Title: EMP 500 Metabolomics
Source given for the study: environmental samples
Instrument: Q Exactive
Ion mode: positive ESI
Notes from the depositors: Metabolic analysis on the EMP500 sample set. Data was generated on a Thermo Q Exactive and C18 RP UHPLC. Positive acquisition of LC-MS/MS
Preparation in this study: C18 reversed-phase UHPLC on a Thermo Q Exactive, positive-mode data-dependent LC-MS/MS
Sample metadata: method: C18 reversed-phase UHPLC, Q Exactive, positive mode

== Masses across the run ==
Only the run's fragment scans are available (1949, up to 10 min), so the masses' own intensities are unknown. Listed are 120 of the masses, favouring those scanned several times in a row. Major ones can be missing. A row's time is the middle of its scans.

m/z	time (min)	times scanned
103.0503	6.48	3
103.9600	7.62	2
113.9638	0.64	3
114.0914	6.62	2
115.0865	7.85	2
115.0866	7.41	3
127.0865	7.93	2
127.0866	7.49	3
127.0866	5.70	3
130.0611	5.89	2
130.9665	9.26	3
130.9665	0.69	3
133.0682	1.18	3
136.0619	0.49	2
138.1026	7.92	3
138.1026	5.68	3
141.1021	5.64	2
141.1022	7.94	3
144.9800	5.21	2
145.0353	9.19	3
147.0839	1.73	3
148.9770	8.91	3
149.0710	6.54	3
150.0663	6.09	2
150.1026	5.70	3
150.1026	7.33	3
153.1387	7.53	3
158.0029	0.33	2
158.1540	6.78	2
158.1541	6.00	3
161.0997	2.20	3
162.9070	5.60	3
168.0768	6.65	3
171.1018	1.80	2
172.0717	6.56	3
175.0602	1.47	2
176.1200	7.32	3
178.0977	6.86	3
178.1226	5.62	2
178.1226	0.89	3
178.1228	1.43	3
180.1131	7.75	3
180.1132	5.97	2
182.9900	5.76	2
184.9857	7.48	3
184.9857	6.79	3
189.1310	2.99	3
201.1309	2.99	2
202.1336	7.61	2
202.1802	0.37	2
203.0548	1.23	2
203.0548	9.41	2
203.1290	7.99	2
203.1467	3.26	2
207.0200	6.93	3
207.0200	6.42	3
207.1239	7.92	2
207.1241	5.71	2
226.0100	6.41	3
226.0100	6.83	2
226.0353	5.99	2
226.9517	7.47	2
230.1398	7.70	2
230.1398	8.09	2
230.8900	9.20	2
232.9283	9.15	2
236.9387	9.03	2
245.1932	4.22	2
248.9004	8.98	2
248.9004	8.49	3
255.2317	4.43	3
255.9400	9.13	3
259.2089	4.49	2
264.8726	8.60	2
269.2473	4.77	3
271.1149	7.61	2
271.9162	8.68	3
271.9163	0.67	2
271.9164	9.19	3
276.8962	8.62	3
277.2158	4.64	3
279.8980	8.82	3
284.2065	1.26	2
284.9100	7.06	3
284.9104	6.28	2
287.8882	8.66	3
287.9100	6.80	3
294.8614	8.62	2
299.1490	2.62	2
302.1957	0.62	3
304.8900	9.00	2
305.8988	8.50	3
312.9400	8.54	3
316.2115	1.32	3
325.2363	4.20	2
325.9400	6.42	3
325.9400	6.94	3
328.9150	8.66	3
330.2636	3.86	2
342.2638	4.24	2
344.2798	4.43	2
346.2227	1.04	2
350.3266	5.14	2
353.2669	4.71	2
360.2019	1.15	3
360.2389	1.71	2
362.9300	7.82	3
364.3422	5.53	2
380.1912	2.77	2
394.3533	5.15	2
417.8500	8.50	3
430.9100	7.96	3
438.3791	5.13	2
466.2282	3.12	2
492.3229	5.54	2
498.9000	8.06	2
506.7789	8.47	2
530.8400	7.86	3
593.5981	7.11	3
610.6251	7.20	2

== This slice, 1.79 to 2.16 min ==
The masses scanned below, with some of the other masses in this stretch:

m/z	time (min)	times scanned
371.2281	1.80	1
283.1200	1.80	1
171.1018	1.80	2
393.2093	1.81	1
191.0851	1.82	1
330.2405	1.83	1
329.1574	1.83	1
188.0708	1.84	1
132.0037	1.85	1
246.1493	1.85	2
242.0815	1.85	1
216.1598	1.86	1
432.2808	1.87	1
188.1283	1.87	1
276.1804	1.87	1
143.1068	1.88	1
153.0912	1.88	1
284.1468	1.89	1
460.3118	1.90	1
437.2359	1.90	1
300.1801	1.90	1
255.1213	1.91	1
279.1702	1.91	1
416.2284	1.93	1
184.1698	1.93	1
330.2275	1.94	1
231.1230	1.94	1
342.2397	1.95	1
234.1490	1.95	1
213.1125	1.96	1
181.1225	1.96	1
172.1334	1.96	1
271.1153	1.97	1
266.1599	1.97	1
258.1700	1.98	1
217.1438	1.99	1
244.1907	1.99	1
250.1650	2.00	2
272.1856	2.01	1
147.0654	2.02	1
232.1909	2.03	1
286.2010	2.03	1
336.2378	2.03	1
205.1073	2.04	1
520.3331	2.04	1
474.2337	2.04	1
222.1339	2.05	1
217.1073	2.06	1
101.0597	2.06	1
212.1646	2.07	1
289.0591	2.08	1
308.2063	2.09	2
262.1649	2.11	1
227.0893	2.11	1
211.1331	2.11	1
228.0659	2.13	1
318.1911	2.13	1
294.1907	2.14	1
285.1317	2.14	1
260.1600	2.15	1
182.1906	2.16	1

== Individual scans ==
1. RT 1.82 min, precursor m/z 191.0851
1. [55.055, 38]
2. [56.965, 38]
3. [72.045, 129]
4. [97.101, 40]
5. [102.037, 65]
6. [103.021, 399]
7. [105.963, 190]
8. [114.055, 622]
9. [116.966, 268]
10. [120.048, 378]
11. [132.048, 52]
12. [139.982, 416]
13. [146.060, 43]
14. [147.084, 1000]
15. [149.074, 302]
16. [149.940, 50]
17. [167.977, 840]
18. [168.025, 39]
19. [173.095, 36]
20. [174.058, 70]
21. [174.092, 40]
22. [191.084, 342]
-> C7H15N2O2S+; most likely C7H14N2O2S as [M+H]+. No structure assigned.

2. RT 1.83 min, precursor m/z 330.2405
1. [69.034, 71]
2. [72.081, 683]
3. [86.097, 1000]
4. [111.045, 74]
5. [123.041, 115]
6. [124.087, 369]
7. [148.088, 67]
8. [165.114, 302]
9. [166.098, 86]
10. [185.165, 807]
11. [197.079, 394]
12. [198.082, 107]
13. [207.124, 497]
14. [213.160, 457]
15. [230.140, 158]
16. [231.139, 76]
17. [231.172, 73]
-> Best ion formula, uncertain: C16H32N3O4+. This scan alone may not settle the call.
Peak assignments:
  69.034 C4H5O+
  72.081 C4H10N+
  86.097 C5H12N+
  111.045 C6H7O2+
  124.087 C6H10N3+
  148.088 C8H10N3+
  166.098 C8H12N3O+
  185.165 C10H21N2O+
  213.160 C11H21N2O2+
  230.140 C11H20NO4+
Ranked candidates for C16H31N3O4 [M+H]+:
  Leu-Val-Val, CC(C)CC(N)C(=O)NC(C(=O)NC(C(=O)O)C(C)C)C(C)C, p=13%
  Ile-Val-Val, CCC(C)C(N)C(=O)NC(C(=O)NC(C(=O)O)C(C)C)C(C)C, p=10%
  Val-Ile-Val, CCC(C)C(NC(=O)C(N)C(C)C)C(=O)NC(C(=O)O)C(C)C, p=5%
  not listed, p=72%

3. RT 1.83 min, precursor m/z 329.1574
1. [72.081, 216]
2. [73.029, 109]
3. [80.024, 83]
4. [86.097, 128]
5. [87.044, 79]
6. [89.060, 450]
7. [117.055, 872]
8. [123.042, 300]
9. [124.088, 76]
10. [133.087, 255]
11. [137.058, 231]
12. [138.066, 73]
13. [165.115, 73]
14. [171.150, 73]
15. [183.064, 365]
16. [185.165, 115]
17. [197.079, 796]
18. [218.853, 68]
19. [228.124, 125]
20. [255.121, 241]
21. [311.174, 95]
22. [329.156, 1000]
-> By mass alone: 133.087 C6H13O3+, 117.055 C5H9O3+, 89.060 C4H9O2+, 87.044 C4H7O2+, 86.097 C5H12N+, 80.024 C3H2N3+, 73.029 C3H5O2+, 72.081 C4H10N+.

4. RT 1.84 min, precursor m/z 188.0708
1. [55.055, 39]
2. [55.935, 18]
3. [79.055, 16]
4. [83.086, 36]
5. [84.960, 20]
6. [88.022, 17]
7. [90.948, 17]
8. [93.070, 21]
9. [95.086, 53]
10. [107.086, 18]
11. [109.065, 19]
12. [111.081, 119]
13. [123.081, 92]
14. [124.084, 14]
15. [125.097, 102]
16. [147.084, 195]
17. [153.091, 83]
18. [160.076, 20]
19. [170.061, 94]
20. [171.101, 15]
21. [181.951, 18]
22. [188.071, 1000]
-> Best ion formula, uncertain: C11H10NO2+. Possibly formed in the source.

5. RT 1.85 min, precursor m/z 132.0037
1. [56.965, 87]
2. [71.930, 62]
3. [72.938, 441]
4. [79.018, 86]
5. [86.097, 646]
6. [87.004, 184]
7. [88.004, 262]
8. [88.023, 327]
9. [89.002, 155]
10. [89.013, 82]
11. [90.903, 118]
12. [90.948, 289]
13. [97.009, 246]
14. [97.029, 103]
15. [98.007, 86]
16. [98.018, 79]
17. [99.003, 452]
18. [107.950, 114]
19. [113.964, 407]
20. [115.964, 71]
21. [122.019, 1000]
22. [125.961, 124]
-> No confident match or formula.

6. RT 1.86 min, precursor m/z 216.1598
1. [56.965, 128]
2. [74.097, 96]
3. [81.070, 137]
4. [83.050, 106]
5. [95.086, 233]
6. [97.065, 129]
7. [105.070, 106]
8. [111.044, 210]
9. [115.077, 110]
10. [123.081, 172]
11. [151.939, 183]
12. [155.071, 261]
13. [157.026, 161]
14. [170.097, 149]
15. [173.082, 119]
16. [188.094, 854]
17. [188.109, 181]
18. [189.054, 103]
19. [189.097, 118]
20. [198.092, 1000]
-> Best ion formula, uncertain: C11H22NO3+.

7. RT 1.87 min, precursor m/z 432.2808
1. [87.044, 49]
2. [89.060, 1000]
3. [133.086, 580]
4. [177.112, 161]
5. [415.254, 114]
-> Likely Nonaethylene glycol, OCCOCCOCCOCCOCCOCCOCCOCCOCCO (C18H38O10, [M+NH4]+). Likely class: Organooxygen compounds.
Peak assignments:
  87.044 C4H7O2+
  89.060 C4H9O2+ (piece *CCOCCO)
  133.086 C6H13O3+ (piece *CCOCCOCCO)
  177.112 C8H17O4+ (piece *CCOCCOCCOCCO)
  415.254 C18H39O10+ (loss of NH3)
Ranked candidates for C18H38O10 [M+NH4]+:
  Nonaethylene glycol, OCCOCCOCCOCCOCCOCCOCCOCCOCCO, p=88%
  not listed, p=12%

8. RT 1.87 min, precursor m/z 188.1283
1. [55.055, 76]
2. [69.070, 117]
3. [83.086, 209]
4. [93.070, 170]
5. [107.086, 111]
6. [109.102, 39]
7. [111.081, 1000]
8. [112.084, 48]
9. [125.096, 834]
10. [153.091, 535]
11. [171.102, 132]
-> Ion formula C9H18NO3+; adduct and structure open. Likely class: Lactones.
Peak assignments:
  55.055 C4H7+
  69.070 C5H9+
  83.086 C6H11+
  93.070 C7H9+
  107.086 C8H11+
  111.081 C7H11O+ (loss of C2H7NO2)
  125.096 C8H13O+ (loss of CH5NO2)
  153.091 C9H13O2+ (loss of H2O + NH3)
  171.102 C9H15O3+ (loss of NH3)

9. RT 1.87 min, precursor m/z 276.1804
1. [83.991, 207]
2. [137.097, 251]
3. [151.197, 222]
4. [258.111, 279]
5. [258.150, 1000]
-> Ion formula C13H26NO5+; adduct and structure open. This scan alone may not settle the call.

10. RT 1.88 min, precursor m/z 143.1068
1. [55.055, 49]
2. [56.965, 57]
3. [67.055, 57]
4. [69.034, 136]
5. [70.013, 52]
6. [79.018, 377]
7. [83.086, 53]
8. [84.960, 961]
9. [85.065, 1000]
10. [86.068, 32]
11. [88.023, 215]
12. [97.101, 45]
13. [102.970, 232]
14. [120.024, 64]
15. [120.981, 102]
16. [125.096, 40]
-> Ion formula C8H15O2+; adduct and structure open. Much of the strong signal is not assigned to this ion.

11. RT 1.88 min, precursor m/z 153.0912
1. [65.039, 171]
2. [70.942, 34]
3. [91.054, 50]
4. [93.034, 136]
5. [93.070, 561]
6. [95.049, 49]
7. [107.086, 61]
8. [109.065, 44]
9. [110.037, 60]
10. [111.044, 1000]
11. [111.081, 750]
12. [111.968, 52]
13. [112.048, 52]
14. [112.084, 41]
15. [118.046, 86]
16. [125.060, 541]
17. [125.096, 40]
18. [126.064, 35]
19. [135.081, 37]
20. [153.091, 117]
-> Ion formula C9H13O2+; adduct and structure open.
Peak assignments:
  65.039 C5H5+ (loss of C4H8O2)
  91.054 C7H7+ (loss of C2H6O2)
  93.034 C6H5O+ (loss of C3H8O)
  93.070 C7H9+ (loss of C2H4O2)
  95.049 C6H7O+ (loss of C3H6O)
  107.086 C8H11+ (loss of CH2O2)
  109.065 C7H9O+ (loss of C2H4O)
  111.044 C6H7O2+ (loss of C3H6)
  111.081 C7H11O+ (loss of C2H2O)
  125.060 C7H9O2+ (loss of C2H4)
  125.096 C8H13O+ (loss of CO)
  153.091 C9H13O2+ precursor

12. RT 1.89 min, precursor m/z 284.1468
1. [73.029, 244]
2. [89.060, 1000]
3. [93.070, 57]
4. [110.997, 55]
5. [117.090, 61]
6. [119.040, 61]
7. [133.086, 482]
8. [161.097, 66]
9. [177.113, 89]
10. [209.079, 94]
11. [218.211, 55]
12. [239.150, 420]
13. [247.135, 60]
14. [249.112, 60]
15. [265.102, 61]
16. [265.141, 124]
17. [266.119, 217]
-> By mass alone: 93.070 C7H9+, 89.060 C4H9O2+, 73.029 C3H5O2+. Formula candidates: C12H23NNaO5+ 0.09.

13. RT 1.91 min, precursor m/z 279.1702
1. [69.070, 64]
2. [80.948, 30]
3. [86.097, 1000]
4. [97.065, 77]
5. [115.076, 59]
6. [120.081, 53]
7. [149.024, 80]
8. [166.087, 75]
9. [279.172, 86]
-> C15H23N2O3+; most likely C15H22N2O3 as [M+H]+. No structure assigned. Likely class: Carboxylic acids and derivatives.
Peak assignments:
  69.070 C5H9+
  86.097 C5H12N+
  97.065 C6H9O+
  115.076 C6H11O2+
  120.081 C8H10N+
  149.024 C8H5O3+
  166.087 C9H12NO2+
  279.172 C15H23N2O3+ precursor
Ranked candidates for C15H22N2O3 [M+H]+:
  H-Ile-Phe, CCC(C)C(N)C(=O)NC(Cc1ccccc1)C(=O)O, p=21%
  H-Leu-Phe-OH, CC(C)CC(N)C(=O)NC(Cc1ccccc1)C(=O)O, p=8%
  not listed, p=71%

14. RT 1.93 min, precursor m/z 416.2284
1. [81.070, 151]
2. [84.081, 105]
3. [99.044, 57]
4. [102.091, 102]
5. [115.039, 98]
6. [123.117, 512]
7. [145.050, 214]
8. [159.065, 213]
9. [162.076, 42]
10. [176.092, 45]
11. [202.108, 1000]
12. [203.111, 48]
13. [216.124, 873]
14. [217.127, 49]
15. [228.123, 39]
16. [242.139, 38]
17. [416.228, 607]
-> C20H34NO8+; most likely C20H33NO8 as [M+H]+. No structure assigned.
Peak assignments:
  81.070 C6H9+
  84.081 C5H10N+
  99.044 C5H7O2+
  102.091 C5H12NO+
  115.039 C5H7O3+
  123.117 C9H15+
  145.050 C6H9O4+
  159.065 C7H11O4+
  162.076 C6H12NO4+
  176.092 C7H14NO4+
  202.108 C9H16NO4+
  216.124 C10H18NO4+
  416.228 C20H34NO8+ precursor
Ranked candidates for C20H33NO8 [M+H]+:
  COC(=O)CCC(=O)OC1CC(C)(C)N(CCOC(=O)CCC(=O)O)C(C)(C)C1 (in silico), p=21%
  not listed, p=79%

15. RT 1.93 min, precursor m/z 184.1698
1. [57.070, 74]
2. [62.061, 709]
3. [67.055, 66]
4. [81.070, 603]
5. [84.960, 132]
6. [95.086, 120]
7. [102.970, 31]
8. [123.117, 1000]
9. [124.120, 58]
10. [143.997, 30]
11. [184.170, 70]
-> Ion formula C11H22NO+; adduct and structure open.
Peak assignments:
  57.070 C4H9+
  62.061 C2H8NO+
  67.055 C5H7+
  81.070 C6H9+
  95.086 C7H11+ (loss of C4H11NO)
  123.117 C9H15+ (loss of C2H7NO)
  184.170 C11H22NO+ precursor

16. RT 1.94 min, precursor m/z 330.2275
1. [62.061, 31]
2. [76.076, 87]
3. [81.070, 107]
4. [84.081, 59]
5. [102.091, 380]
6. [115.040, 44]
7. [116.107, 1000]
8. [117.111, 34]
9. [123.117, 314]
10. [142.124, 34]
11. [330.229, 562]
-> C17H32NO5+; most likely C17H31NO5 as [M+H]+. No structure assigned. Likely class: Fatty Acyls.
Peak assignments:
  76.076 C3H10NO+
  81.070 C6H9+
  84.081 C5H10N+
  102.091 C5H12NO+
  115.040 C5H7O3+
  116.107 C6H14NO+
  123.117 C9H15+
  330.229 C17H32NO5+ precursor
Ranked candidates for C17H31NO5 [M+H]+:
  COCCN1C(C)(C)CC(OC(=O)CCCC(=O)O)CC1(C)C (in silico), p=9%
  COCCN1C(C)(C)CC(OC(=O)CCC(=O)OC)CC1(C)C (in silico), p=6%
  not listed, p=85%

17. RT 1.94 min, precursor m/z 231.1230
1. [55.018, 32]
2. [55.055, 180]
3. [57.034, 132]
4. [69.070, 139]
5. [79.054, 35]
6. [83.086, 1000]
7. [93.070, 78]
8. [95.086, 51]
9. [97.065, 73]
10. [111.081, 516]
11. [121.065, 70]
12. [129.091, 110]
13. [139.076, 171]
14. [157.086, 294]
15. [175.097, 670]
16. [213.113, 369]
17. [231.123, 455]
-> Ion formula C11H19O5+; adduct and structure open.
Peak assignments:
  55.055 C4H7+
  57.034 C3H5O+
  69.070 C5H9+
  83.086 C6H11+
  93.070 C7H9+
  95.086 C7H11+
  97.065 C6H9O+
  111.081 C7H11O+
  121.065 C8H9O+
  129.091 C7H13O2+
  139.076 C8H11O2+ (loss of C3H8O3)
  157.086 C8H13O3+ (loss of C3H6O2)
  175.097 C8H15O4+ (loss of C3H4O)
  213.113 C11H17O4+ (loss of H2O)
  231.123 C11H19O5+ precursor

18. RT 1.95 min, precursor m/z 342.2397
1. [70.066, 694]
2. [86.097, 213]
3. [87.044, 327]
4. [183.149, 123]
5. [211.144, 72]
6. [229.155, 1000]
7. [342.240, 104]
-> Putatively diprotin A (C17H31N3O4, [M+H]+): CCC(C)C(N)C(=O)N1CCCC1C(=O)NC(C(=O)O)C(C)CC Isomers are not excluded. Class: Organic acids and derivatives / Carboxylic acids and derivatives.
Peak assignments:
  70.066 C4H8N+
  86.097 C5H12N+
  183.149 C10H19N2O+
  211.144 C11H19N2O2+
  229.155 C11H21N2O3+
  342.240 C17H32N3O4+ precursor

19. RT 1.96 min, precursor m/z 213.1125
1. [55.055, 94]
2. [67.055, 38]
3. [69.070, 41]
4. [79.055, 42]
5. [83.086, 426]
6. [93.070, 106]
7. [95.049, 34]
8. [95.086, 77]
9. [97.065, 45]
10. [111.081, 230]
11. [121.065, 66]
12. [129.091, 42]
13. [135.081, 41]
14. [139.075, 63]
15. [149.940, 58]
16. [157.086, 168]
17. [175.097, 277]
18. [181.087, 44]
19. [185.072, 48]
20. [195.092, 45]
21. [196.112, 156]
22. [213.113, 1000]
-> Ion formula C11H17O4+; adduct and structure open.
Peak assignments:
  55.055 C4H7+
  67.055 C5H7+
  69.070 C5H9+
  79.055 C6H7+
  83.086 C6H11+
  93.070 C7H9+
  95.049 C6H7O+
  95.086 C7H11+
  97.065 C6H9O+
  111.081 C7H11O+
  121.065 C8H9O+ (loss of C3H8O3)
  129.091 C7H13O2+ (loss of C4H4O2)
  135.081 C9H11O+ (loss of C2H6O3)
  139.075 C8H11O2+ (loss of C3H6O2)
  157.086 C8H13O3+ (loss of C3H4O)
  175.097 C8H15O4+ (loss of C3H2)
  181.087 C10H13O3+ (loss of CH4O)
  213.113 C11H17O4+ precursor
Ranked candidates:
  8-oxo-8-prop-2-ynoxyoctanoic acid, C#CCOC(=O)CCCCCCC(=O)O as [M+H]+, p=26%
  8-(oxiran-2-ylmethoxy)-8-oxooctanoic acid, O=C(O)CCCCCCC(=O)OCC1CO1 as [M+H-H2O]+, p=12%
  not listed, p=62%

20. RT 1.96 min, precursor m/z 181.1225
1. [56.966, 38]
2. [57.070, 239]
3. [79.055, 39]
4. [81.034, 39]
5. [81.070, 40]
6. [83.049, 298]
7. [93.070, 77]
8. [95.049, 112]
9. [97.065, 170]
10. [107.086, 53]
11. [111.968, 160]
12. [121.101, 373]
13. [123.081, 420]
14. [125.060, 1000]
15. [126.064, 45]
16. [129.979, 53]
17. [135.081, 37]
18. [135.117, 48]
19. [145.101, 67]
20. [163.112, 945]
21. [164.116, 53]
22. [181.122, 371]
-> Ion formula C11H17O2+; adduct and structure open.
Peak assignments:
  57.070 C4H9+
  81.070 C6H9+
  83.049 C5H7O+ (loss of C6H10O)
  93.070 C7H9+ (loss of C4H8O2)
  95.049 C6H7O+ (loss of C5H10O)
  97.065 C6H9O+ (loss of C5H8O)
  107.086 C8H11+ (loss of C3H6O2)
  121.101 C9H13+ (loss of C2H4O2)
  123.081 C8H11O+ (loss of C3H6O)
  125.060 C7H9O2+ (loss of C4H8)
  135.117 C10H15+ (loss of CH2O2)
  145.101 C11H13+ (loss of 2 H2O)
  163.112 C11H15O+ (loss of H2O)
  181.122 C11H17O2+ precursor

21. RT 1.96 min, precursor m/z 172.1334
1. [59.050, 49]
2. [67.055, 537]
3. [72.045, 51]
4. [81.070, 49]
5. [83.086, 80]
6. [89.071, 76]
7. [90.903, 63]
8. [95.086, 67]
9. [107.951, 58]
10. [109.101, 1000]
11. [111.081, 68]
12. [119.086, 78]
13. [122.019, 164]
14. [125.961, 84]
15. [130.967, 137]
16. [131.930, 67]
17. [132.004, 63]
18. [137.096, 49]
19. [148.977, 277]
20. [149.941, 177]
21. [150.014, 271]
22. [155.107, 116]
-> C9H18NO2+; most likely C9H14O2 as [M+NH4]+. No structure assigned.
Peak assignments:
  59.050 C3H7O+
  67.055 C5H7+
  81.070 C6H9+ (loss of C3H9NO2)
  83.086 C6H11+ (loss of C3H7NO2)
  95.086 C7H11+ (loss of C2H7NO2)
  109.101 C8H13+ (loss of CH5NO2)
  111.081 C7H11O+ (loss of C2H7NO)
  119.086 C9H11+ (loss of 2 H2O + NH3)
  137.096 C9H13O+ (loss of H2O + NH3)
  155.107 C9H15O2+ (loss of NH3)

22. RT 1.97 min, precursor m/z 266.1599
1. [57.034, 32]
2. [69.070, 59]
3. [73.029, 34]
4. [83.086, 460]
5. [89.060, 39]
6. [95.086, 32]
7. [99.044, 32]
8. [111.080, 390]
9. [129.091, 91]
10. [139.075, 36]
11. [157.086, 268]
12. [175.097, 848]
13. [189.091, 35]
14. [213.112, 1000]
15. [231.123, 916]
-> A weak lead: MG 8:1;O2, C11H20O6, [M+NH4]+.
Peak assignments:
  69.070 C5H9+
  83.086 C6H11+
  111.080 C7H11O+
  129.091 C7H13O2+
  157.086 C8H13O3+
  175.097 C8H15O4+ (loss of C3H9NO2)
  213.112 C11H17O4+ (loss of 2 H2O + NH3)
  231.123 C11H19O5+ (loss of H2O + NH3)

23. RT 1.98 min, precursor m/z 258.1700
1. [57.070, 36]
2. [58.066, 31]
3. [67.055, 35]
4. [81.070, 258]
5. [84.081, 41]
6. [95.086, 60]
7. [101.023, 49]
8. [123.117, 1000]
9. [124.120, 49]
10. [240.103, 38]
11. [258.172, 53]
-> Ion formula C13H24NO4+; adduct and structure open.
Peak assignments:
  81.070 C6H9+
  95.086 C7H11+
  101.023 C4H5O3+
  123.117 C9H15+
  258.172 C13H24NO4+ precursor

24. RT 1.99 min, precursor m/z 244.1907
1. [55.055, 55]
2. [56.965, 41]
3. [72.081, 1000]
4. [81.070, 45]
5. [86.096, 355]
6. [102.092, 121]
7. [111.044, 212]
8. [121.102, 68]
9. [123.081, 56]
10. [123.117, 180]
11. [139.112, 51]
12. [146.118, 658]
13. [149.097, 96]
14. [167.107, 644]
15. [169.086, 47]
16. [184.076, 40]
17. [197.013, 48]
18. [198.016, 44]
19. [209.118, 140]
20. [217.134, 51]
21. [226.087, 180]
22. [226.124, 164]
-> Ion formula C13H26NO3+; adduct and structure open.
Peak assignments:
  55.055 C4H7+
  72.081 C4H10N+
  81.070 C6H9+
  86.096 C5H12N+
  102.092 C5H12NO+
  111.044 C6H7O2+
  121.102 C9H13+
  123.081 C8H11O+
  123.117 C9H15+
  139.112 C9H15O+
  146.118 C7H16NO2+ (loss of C6H10O)
  149.097 C10H13O+
  167.107 C10H15O2+

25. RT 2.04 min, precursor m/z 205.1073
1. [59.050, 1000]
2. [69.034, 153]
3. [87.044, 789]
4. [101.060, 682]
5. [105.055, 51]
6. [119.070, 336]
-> C9H17O5+; most likely C9H16O5 as [M+H]+. No structure assigned.
Peak assignments:
  59.050 C3H7O+
  69.034 C4H5O+
  87.044 C4H7O2+
  101.060 C5H9O2+
  105.055 C4H9O3+
  119.070 C5H11O3+ (loss of C4H6O2)
Ranked candidates for C9H16O5 [M+H]+:
  [(2R)-4-methoxy-4-oxobutan-2-yl] (3R)-3-hydroxybutanoate, COC(=O)CC(C)OC(=O)CC(C)O (in silico), p=11%
  not listed, p=89%

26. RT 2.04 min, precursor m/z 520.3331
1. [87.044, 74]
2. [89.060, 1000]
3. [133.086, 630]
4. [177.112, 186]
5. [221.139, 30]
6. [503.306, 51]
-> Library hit: undecaethylene glycol; C22H46O12; [M+NH4]+; OCCOCCOCCOCCOCCOCCOCCOCCOCCOCCOCCO. A positional isomer or stereoisomer could give the same spectrum. Compound class: Organic oxygen compounds > Organooxygen compounds.
Peak assignments:
  87.044 C4H7O2+
  89.060 C4H9O2+ (piece *CCOCCO)
  133.086 C6H13O3+ (piece *CCOCCOCCO)
  177.112 C8H17O4+ (piece *CCOCCOCCOCCO)
  221.139 C10H21O5+ (piece *CCOCCOCCOCCOCCO)
  503.306 C22H47O12+ (loss of NH3)

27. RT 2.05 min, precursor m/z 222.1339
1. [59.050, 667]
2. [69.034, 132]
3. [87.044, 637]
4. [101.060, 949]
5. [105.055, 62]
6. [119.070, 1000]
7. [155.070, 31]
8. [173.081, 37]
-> Comes out with scan 25, and the two masses fit one molecule, C9H16O5, as [M+H]+ there and [M+NH4]+ here. So this ion is probably C9H20NO5+.
Peak assignments:
  59.050 C3H7O+
  69.034 C4H5O+
  87.044 C4H7O2+
  101.060 C5H9O2+
  105.055 C4H9O3+
  119.070 C5H11O3+

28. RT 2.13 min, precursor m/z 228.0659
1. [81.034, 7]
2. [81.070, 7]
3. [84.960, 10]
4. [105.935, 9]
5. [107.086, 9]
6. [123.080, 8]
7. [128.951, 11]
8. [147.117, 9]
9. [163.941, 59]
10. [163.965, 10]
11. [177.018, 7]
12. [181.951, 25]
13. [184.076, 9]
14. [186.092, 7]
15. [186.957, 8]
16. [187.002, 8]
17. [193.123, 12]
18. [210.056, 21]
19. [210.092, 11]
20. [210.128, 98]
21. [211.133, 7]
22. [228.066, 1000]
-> Mass differences fit H2O to 210.056.

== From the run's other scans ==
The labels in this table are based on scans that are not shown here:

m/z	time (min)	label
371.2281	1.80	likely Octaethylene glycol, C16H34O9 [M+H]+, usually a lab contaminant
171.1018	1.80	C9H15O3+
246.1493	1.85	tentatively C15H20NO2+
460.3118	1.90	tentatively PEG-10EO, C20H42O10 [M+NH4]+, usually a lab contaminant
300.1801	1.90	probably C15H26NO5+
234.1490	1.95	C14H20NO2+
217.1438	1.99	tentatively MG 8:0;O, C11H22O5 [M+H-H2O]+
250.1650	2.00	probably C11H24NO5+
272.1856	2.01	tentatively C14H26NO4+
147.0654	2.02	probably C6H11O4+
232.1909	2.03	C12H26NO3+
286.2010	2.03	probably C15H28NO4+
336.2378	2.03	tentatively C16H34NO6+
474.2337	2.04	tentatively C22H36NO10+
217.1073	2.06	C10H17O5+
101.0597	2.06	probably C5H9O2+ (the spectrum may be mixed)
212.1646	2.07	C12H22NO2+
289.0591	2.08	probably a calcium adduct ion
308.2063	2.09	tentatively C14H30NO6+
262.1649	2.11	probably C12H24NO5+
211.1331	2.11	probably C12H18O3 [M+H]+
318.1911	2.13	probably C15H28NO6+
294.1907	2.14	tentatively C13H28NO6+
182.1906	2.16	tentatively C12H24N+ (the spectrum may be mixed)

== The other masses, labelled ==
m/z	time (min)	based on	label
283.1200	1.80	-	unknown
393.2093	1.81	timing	probably [M+Na]+ of the molecule that gives 371.2281 (likely Octaethylene glycol), usually a lab contaminant
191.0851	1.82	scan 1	probably C7H14N2O2S [M+H]+
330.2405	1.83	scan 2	tentatively C16H32N3O4+
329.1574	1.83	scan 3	unknown
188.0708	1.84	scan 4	tentatively C11H10NO2+
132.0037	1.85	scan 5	unknown
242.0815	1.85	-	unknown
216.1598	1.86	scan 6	tentatively C11H22NO3+
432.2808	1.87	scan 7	likely Nonaethylene glycol, C18H38O10 [M+NH4]+, usually a lab contaminant
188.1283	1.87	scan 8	C9H18NO3+
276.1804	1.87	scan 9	probably C13H26NO5+
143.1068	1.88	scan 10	probably C8H15O2+ (the spectrum may be mixed)
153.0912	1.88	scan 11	C9H13O2+
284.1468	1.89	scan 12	unknown
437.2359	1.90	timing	probably [M+Na]+ of the molecule that gives 432.2808 (likely Nonaethylene glycol), usually a lab contaminant
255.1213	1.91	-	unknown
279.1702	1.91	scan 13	probably C15H22N2O3 [M+H]+
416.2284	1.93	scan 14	probably C20H33NO8 [M+H]+
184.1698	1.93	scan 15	C11H22NO+
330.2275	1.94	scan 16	probably C17H31NO5 [M+H]+
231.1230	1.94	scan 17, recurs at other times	C11H19O5+ (perhaps background, or a peak's tail)
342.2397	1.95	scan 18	putatively diprotin A or an isomer, C17H31N3O4 [M+H]+
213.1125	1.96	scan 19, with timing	probably [M+H-2H2O]+ of the molecule that gives 266.1599 (tentatively MG 8:1;O2)
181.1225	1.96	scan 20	C11H17O2+
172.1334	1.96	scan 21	probably C9H14O2 [M+NH4]+
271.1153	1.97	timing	probably [M+Na]+ of the molecule that gives 266.1599 (tentatively MG 8:1;O2)
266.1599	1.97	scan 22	tentatively MG 8:1;O2, C11H20O6 [M+NH4]+
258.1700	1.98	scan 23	C13H24NO4+
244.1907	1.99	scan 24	C13H26NO3+
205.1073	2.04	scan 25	probably C9H16O5 [M+H]+
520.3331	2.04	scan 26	putatively undecaethylene glycol, C22H46O12 [M+NH4]+, usually a lab contaminant
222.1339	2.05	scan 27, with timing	probably [M+NH4]+ of the molecule that gives 205.1073 (C9H16O5)
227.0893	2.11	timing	probably [M+Na]+ of the molecule that gives 205.1073 (C9H16O5)
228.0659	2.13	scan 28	unknown
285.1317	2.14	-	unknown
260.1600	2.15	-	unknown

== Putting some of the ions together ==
- At 1.80 min, 2 masses probably come from one molecule, likely Octaethylene glycol (C16H34O9), usually a lab contaminant: 371.2281 [M+H]+ and 393.2093 [M+Na]+.
- At 1.87 min, 2 masses probably come from one molecule, likely Nonaethylene glycol (C18H38O10), usually a lab contaminant: 432.2808 [M+NH4]+ and 437.2359 [M+Na]+.
- At 1.97 min, 3 masses probably come from one molecule, tentatively MG 8:1;O2 (C11H20O6): 266.1599 [M+NH4]+, 271.1153 [M+Na]+ and 213.1125 [M+H-2H2O]+.
- At 2.04 min, 3 masses probably come from one molecule, C9H16O5: 205.1073 [M+H]+, 227.0893 [M+Na]+ and 222.1339 [M+NH4]+.